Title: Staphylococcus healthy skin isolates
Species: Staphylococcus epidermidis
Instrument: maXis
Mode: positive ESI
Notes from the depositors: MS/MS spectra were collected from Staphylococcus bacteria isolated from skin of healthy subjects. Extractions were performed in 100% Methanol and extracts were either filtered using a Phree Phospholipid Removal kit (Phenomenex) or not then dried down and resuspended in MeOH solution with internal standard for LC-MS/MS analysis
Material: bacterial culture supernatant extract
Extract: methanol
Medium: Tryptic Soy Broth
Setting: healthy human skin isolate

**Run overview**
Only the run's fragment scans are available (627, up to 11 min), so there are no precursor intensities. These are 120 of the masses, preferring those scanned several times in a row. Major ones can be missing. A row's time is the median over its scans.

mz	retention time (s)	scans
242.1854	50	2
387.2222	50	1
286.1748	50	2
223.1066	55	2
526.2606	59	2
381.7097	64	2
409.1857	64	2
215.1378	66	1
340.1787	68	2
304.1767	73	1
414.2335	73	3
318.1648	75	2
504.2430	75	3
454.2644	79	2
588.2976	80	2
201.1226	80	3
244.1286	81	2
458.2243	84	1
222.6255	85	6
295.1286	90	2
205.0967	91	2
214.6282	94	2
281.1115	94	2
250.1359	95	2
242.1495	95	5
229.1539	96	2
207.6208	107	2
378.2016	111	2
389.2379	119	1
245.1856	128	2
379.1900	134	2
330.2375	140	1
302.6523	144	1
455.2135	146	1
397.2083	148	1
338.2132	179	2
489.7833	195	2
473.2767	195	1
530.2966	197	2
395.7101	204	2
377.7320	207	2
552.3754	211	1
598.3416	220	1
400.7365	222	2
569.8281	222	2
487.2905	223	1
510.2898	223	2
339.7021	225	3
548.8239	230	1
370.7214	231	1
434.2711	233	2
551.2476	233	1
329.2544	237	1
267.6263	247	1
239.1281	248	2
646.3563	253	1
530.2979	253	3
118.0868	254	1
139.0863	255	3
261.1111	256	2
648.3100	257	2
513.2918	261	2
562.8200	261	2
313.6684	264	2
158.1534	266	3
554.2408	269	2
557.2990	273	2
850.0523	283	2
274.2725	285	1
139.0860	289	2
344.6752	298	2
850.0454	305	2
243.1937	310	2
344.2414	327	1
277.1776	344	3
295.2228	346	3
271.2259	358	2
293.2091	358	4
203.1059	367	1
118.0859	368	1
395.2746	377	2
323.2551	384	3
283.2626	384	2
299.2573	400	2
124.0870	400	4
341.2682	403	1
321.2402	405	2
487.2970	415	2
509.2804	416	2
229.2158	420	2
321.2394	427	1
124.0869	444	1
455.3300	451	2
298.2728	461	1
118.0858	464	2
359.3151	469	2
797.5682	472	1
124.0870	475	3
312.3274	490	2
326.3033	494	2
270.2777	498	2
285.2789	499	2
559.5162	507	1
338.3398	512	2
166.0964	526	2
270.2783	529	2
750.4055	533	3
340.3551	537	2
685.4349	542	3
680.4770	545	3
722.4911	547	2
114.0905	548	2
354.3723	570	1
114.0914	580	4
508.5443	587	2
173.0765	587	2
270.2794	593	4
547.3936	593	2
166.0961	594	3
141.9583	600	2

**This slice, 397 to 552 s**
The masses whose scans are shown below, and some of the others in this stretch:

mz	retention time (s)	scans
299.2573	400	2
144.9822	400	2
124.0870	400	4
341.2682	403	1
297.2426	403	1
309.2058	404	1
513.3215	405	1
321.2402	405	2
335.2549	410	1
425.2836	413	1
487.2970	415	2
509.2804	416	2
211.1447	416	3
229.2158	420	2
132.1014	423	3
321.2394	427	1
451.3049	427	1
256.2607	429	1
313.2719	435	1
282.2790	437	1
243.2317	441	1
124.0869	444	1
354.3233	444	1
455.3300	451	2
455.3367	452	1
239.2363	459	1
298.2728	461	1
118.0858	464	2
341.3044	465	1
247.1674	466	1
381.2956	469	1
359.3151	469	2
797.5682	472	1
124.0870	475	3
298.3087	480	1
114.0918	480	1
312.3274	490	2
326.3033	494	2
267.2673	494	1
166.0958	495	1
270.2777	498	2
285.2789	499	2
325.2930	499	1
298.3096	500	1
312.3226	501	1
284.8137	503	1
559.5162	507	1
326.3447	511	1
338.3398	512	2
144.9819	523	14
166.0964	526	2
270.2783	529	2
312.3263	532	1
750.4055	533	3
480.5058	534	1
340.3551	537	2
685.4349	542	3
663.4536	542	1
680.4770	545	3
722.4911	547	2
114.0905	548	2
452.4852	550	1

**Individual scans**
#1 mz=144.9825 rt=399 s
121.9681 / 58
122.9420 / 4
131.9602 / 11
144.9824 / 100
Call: Tentative composition C5H2N2NaS+. This scan alone may not settle the call.

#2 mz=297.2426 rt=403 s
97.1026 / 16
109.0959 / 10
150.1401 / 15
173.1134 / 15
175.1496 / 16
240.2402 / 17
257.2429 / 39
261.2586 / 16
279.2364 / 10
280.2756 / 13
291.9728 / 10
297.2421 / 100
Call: Tentative composition C18H33O3+. The call may need more than this one scan.

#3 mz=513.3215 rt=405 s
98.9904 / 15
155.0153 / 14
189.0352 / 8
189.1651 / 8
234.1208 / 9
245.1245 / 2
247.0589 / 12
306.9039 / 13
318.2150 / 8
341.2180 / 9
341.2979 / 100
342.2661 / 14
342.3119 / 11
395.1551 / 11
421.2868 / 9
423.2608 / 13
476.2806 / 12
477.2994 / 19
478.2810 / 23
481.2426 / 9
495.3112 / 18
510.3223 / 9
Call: Probably LPG 18:0, C24H49O9P, as [M+H]+. This scan alone may not settle the call.
Assigned peaks:
  189.1651 C14H21+
  477.2994 C24H46O7P+ (loss of 2 H2O)
  495.3112 C24H48O8P+ (loss of H2O)

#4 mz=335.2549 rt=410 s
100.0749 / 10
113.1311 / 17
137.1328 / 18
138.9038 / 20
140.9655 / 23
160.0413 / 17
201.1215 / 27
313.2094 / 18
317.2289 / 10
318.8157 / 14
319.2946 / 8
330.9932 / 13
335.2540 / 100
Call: Tentative composition C19H36NaO3+. This ion alone may not settle the call.

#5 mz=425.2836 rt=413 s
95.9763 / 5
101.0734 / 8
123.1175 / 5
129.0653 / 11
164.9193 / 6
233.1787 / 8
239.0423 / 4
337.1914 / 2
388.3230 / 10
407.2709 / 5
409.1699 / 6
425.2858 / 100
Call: Tentative composition C22H42NaO6+. This ion alone may not settle the call.

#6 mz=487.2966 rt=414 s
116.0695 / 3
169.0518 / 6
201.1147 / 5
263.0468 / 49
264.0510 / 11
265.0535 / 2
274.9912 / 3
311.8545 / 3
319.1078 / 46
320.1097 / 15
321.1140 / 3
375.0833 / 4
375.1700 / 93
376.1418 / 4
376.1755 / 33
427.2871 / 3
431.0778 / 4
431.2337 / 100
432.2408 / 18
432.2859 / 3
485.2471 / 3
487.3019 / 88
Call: [M+H]+ of C29H43O4P; best candidate, uncertain: CC(C)(C)c1cc2c(c(C(C)(C)C)c1)OP(=O)(O)Oc1c(cc(C(C)(C)C)cc1C(C)(C)C)C2. Class: Organic phosphoric acids and derivatives.
Assigned peaks:
  319.1078 C17H20O4P+
  375.1700 C21H28O4P+
  431.2337 C25H36O4P+ (loss of C4H8)
  487.3019 precursor
Possible structures for C29H43O4P [M+H]+ (probability):
  0.55 CC(C)(C)c1cc2c(c(C(C)(C)C)c1)OP(=O)(O)Oc1c(cc(C(C)(C)C)cc1C(C)(C)C)C2
  0.03 COP1(=O)Oc2c(cc(C(C)(C)C)cc2C(C)(C)C)-c2cc(C(C)(C)C)cc(C(C)(C)C)c2O1
  0.03 CC(C)(C)c1cc(C(C)(C)C)c2cc1Cc1cc(c(C(C)(C)C)cc1C(C)(C)C)OP(=O)(O)O2
  0.39 not listed

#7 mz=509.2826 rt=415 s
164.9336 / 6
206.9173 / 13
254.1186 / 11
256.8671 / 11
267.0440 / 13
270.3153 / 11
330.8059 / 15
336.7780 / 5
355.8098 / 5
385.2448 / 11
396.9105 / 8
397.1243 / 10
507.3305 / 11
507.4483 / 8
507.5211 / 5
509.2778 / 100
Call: Comes out with scan 6, and together they fit one molecule, C29H43O4P, as [M+H]+ there and [M+Na]+ here. So this ion is probably C29H43NaO4P+.

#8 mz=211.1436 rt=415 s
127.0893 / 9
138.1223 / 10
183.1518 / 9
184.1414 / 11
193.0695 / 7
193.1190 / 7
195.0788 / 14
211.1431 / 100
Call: Tentative composition C11H19N2O2+.

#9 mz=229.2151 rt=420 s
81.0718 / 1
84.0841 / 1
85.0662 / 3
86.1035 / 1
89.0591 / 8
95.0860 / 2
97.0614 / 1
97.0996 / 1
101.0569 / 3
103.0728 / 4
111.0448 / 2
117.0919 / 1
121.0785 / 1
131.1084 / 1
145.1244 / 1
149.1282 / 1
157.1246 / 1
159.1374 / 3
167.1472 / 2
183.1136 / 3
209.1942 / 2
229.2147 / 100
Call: Ion formula C14H29O2+; adduct and structure open.

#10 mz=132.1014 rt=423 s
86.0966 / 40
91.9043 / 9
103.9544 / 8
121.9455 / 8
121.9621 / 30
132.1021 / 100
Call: C6H14NO2+; most likely C6H13NO2 as [M+H]+. No structure assigned.

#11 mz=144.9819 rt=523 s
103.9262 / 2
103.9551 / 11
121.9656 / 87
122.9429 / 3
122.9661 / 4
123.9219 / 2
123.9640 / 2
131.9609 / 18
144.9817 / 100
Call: Likely inorganic or metal-containing ion.

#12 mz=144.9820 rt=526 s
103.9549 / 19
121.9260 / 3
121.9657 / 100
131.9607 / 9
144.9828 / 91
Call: Tentative composition C5H2N2NaS+. This scan alone may not settle the call. Some main peaks are unassigned, so the spectrum may be mixed.

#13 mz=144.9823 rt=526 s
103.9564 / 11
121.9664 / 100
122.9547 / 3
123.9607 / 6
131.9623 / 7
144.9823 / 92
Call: Tentative composition C5H2N2NaS+. This scan alone may not settle the call. Some main peaks are unassigned, so the spectrum may be mixed.

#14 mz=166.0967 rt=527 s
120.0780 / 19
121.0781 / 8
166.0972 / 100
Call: Tentative composition C8H12N3O+. This scan alone may not settle the call.

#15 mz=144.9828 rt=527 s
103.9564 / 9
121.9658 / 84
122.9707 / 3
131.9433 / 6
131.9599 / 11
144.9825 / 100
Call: Tentative composition C5H2N2NaS+. This scan alone may not settle the call.

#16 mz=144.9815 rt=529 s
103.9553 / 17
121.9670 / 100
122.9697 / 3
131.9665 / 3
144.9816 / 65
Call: Likely inorganic or metal-containing ion.

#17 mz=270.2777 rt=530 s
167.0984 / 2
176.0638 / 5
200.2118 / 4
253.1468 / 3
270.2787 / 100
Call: Tentative composition C17H36NO+. This scan alone may not settle the call.

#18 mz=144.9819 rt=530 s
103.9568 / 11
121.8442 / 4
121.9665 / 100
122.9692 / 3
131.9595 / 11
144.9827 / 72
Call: Likely inorganic or metal-containing ion.

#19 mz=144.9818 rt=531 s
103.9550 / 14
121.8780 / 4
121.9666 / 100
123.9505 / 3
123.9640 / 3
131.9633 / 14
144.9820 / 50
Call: Likely inorganic or metal-containing ion.

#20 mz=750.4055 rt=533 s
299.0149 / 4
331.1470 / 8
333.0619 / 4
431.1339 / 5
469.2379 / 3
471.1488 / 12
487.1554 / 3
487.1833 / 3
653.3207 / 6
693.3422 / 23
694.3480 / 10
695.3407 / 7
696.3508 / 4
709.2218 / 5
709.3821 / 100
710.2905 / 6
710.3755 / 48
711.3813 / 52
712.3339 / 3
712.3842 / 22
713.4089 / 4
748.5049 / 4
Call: Ranked ion formulas (unconfirmed): C39H60NO13+, score 0.20. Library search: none.

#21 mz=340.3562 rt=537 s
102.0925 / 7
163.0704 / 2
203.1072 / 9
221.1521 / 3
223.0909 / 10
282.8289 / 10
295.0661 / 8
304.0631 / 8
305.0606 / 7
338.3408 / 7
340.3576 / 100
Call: Ion formula C22H46NO+; adduct and structure open. This scan alone may not settle the call.

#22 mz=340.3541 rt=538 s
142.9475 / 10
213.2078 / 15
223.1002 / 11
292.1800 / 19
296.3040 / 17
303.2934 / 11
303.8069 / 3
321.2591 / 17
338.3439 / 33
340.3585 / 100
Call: Ion formula C22H46NO+; adduct and structure open. This scan alone may not settle the call.

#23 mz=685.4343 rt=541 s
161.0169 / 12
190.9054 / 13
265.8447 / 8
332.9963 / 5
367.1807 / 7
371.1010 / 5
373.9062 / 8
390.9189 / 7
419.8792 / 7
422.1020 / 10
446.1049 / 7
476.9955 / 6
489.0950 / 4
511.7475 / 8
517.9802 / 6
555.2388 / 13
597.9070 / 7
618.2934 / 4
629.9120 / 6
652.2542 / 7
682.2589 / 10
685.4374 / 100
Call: Ion formula C42H63NaO4P+; adduct and structure open. This ion alone may not settle the call.

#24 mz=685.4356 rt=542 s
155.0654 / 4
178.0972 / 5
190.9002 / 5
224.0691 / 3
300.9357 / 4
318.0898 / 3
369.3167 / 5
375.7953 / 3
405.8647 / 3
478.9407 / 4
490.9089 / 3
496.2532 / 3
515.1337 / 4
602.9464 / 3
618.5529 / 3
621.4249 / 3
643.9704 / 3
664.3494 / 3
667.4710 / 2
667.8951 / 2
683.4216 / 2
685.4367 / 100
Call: Ion formula C42H63NaO4P+; adduct and structure open. This ion alone may not settle the call.

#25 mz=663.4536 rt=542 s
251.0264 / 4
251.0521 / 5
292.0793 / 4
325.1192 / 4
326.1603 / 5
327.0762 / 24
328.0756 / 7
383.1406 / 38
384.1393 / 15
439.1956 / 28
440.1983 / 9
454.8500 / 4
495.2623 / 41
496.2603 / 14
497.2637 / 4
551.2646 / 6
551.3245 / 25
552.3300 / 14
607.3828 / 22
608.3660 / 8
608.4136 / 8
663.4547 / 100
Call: Likely Tris(2,4-di-tert-butylphenyl)phosphate, CC(C)(C)c1ccc(OP(=O)(Oc2ccc(C(C)(C)C)cc2C(C)(C)C)Oc2ccc(C(C)(C)C)cc2C(C)(C)C)c(C(C)(C)C)c1 (C42H63O4P, [M+H]+).
Assigned peaks:
  383.1406 C22H24O4P+
  495.2623 C30H40O4P+
  551.3245 C34H48O4P+
  663.4547 precursor
Possible structures for C42H63O4P [M+H]+ (probability):
  0.77 Tris(2,4-di-tert-butylphenyl)phosphate, CC(C)(C)c1ccc(OP(=O)(Oc2ccc(C(C)(C)C)cc2C(C)(C)C)Oc2ccc(C(C)(C)C)cc2C(C)(C)C)c(C(C)(C)C)c1
  0.23 not listed

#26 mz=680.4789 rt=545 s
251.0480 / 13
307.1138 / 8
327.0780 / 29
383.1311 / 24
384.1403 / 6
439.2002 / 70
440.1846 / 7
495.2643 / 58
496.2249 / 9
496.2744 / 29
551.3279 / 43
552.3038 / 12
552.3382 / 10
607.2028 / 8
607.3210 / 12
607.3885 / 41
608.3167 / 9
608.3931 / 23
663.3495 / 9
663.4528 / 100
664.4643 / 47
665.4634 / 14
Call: Appears at about the same time as scan 25, and the two masses fit one molecule, C42H63O4P, as [M+H]+ there and [M+NH4]+ here. Likely Tris(2,4-di-tert-butylphenyl)phosphate, CC(C)(C)c1ccc(OP(=O)(Oc2ccc(C(C)(C)C)cc2C(C)(C)C)Oc2ccc(C(C)(C)C)cc2C(C)(C)C)c(C(C)(C)C)c1 (C42H63O4P, [M+NH4]+).
Assigned peaks:
  307.1138 C23H15O+
  439.2002 C26H32O4P+
  495.2643 C30H40O4P+
  551.3279 C34H48O4P+
  607.3885 C38H56O4P+ (loss of C4H11N)
  663.4528 C42H64O4P+ (loss of NH3)
Possible structures for C42H63O4P [M+NH4]+ (probability):
  0.79 Tris(2,4-di-tert-butylphenyl)phosphate, CC(C)(C)c1ccc(OP(=O)(Oc2ccc(C(C)(C)C)cc2C(C)(C)C)Oc2ccc(C(C)(C)C)cc2C(C)(C)C)c(C(C)(C)C)c1
  0.21 not listed

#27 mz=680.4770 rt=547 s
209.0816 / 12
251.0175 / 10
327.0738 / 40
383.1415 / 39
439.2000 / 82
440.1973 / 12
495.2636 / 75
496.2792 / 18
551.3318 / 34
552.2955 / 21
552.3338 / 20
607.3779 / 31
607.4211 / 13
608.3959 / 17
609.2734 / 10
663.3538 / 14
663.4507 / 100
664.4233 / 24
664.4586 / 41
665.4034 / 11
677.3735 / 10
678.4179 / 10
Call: Comes out with scan 25, and together they fit one molecule, C42H63O4P, as [M+H]+ there and [M+NH4]+ here. [M+NH4]+ of C42H63O4P; best candidate, uncertain: Tris(2,4-di-tert-butylphenyl)phosphate, CC(C)(C)c1ccc(OP(=O)(Oc2ccc(C(C)(C)C)cc2C(C)(C)C)Oc2ccc(C(C)(C)C)cc2C(C)(C)C)c(C(C)(C)C)c1.
Assigned peaks:
  327.0738 C18H16O4P+
  383.1415 C22H24O4P+
  439.2000 C26H32O4P+
  440.1973 C25H31NO4P+
  495.2636 C30H40O4P+
  551.3318 C34H48O4P+
  607.4211 C39H60O3P+ (loss of C3H7NO)
  663.4507 C42H64O4P+ (loss of NH3)
Possible structures for C42H63O4P [M+NH4]+ (probability):
  0.61 Tris(2,4-di-tert-butylphenyl)phosphate, CC(C)(C)c1ccc(OP(=O)(Oc2ccc(C(C)(C)C)cc2C(C)(C)C)Oc2ccc(C(C)(C)C)cc2C(C)(C)C)c(C(C)(C)C)c1
  0.39 not listed

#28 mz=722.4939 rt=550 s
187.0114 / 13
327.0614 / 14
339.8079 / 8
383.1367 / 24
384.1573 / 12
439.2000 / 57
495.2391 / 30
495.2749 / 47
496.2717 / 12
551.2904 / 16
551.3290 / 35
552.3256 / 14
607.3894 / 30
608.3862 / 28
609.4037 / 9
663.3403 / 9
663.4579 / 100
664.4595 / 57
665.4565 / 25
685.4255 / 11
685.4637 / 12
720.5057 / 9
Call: Ranked ion formulas (unconfirmed): C37H73NO10P+, score 0.20. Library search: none.

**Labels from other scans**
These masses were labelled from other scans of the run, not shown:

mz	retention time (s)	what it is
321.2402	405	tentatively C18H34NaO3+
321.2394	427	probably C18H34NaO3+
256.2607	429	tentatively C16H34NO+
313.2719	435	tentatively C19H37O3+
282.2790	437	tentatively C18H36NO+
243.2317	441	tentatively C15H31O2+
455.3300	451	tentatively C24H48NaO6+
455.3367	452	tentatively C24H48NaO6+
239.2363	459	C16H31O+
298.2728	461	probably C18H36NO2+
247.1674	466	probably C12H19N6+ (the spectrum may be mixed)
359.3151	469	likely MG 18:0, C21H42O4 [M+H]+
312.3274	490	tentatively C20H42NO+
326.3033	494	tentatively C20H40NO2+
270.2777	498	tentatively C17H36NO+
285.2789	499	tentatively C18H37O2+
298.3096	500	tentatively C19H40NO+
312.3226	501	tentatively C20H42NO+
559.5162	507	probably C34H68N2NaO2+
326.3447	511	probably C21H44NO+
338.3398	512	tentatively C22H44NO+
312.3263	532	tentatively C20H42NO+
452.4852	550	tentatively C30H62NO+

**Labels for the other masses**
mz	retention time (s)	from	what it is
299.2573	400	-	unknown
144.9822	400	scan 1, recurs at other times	tentatively C5H2N2NaS+ (perhaps background, or a peak's tail)
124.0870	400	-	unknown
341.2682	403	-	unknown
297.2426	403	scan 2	tentatively C18H33O3+
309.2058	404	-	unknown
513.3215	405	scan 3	likely LPG 18:0, C24H49O9P [M+H]+
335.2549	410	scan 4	tentatively C19H36NaO3+
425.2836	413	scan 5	tentatively C22H42NaO6+
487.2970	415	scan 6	tentatively CC(C)(C)c1cc2c(c(C(C)(C)C)c1)OP(=O)(O)Oc1c(cc(C(C)(C)C)cc1C(C)(C)C)C2, C29H43O4P [M+H]+, usually a lab contaminant
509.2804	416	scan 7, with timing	probably [M+Na]+ of the molecule that gives 487.2970 (C29H43O4P), usually a lab contaminant
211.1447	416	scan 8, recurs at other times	tentatively C11H19N2O2+ (perhaps background, or a peak's tail)
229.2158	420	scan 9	probably C14H29O2+
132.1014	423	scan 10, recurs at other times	probably C6H13NO2 [M+H]+ (perhaps background, or a peak's tail)
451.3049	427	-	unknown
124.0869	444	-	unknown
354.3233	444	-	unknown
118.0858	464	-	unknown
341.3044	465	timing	probably [M+H-H2O]+ of the molecule that gives 359.3151 (likely MG 18:0)
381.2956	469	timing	probably [M+Na]+ of the molecule that gives 359.3151 (likely MG 18:0)
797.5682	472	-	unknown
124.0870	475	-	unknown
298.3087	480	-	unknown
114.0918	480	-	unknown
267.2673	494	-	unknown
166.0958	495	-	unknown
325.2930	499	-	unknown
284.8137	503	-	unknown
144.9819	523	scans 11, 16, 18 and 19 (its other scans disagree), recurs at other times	probably an inorganic or metal-containing ion (perhaps background, or a peak's tail)
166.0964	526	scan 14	tentatively C8H12N3O+
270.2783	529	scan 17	tentatively C17H36NO+
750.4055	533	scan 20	unknown
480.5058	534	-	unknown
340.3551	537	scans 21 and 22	probably C22H46NO+
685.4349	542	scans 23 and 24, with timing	probably [M+Na]+ of the molecule that gives 663.4536 (likely Tris(2,4-di-tert-butylphenyl)phosphate), usually a lab contaminant
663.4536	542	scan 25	likely Tris(2,4-di-tert-butylphenyl)phosphate, C42H63O4P [M+H]+, usually a lab contaminant
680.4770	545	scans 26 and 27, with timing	probably [M+NH4]+ of the molecule that gives 663.4536 (likely Tris(2,4-di-tert-butylphenyl)phosphate), usually a lab contaminant
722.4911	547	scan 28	unknown
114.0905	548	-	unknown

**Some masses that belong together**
- At 415 s, 2 masses probably come from one molecule, tentatively CC(C)(C)c1cc2c(c(C(C)(C)C)c1)OP(=O)(O)Oc1c(cc(C(C)(C)C)cc1C(C)(C)C)C2 (C29H43O4P), usually a lab contaminant: 487.2970 [M+H]+ and 509.2804 [M+Na]+.
- At 469 s, 3 masses probably come from one molecule, likely MG 18:0 (C21H42O4): 359.3151 [M+H]+, 381.2956 [M+Na]+ and 341.3044 [M+H-H2O]+.
- At 542 s, 3 masses probably come from one molecule, likely Tris(2,4-di-tert-butylphenyl)phosphate (C42H63O4P), usually a lab contaminant: 663.4536 [M+H]+, 685.4349 [M+Na]+ and 680.4770 [M+NH4]+.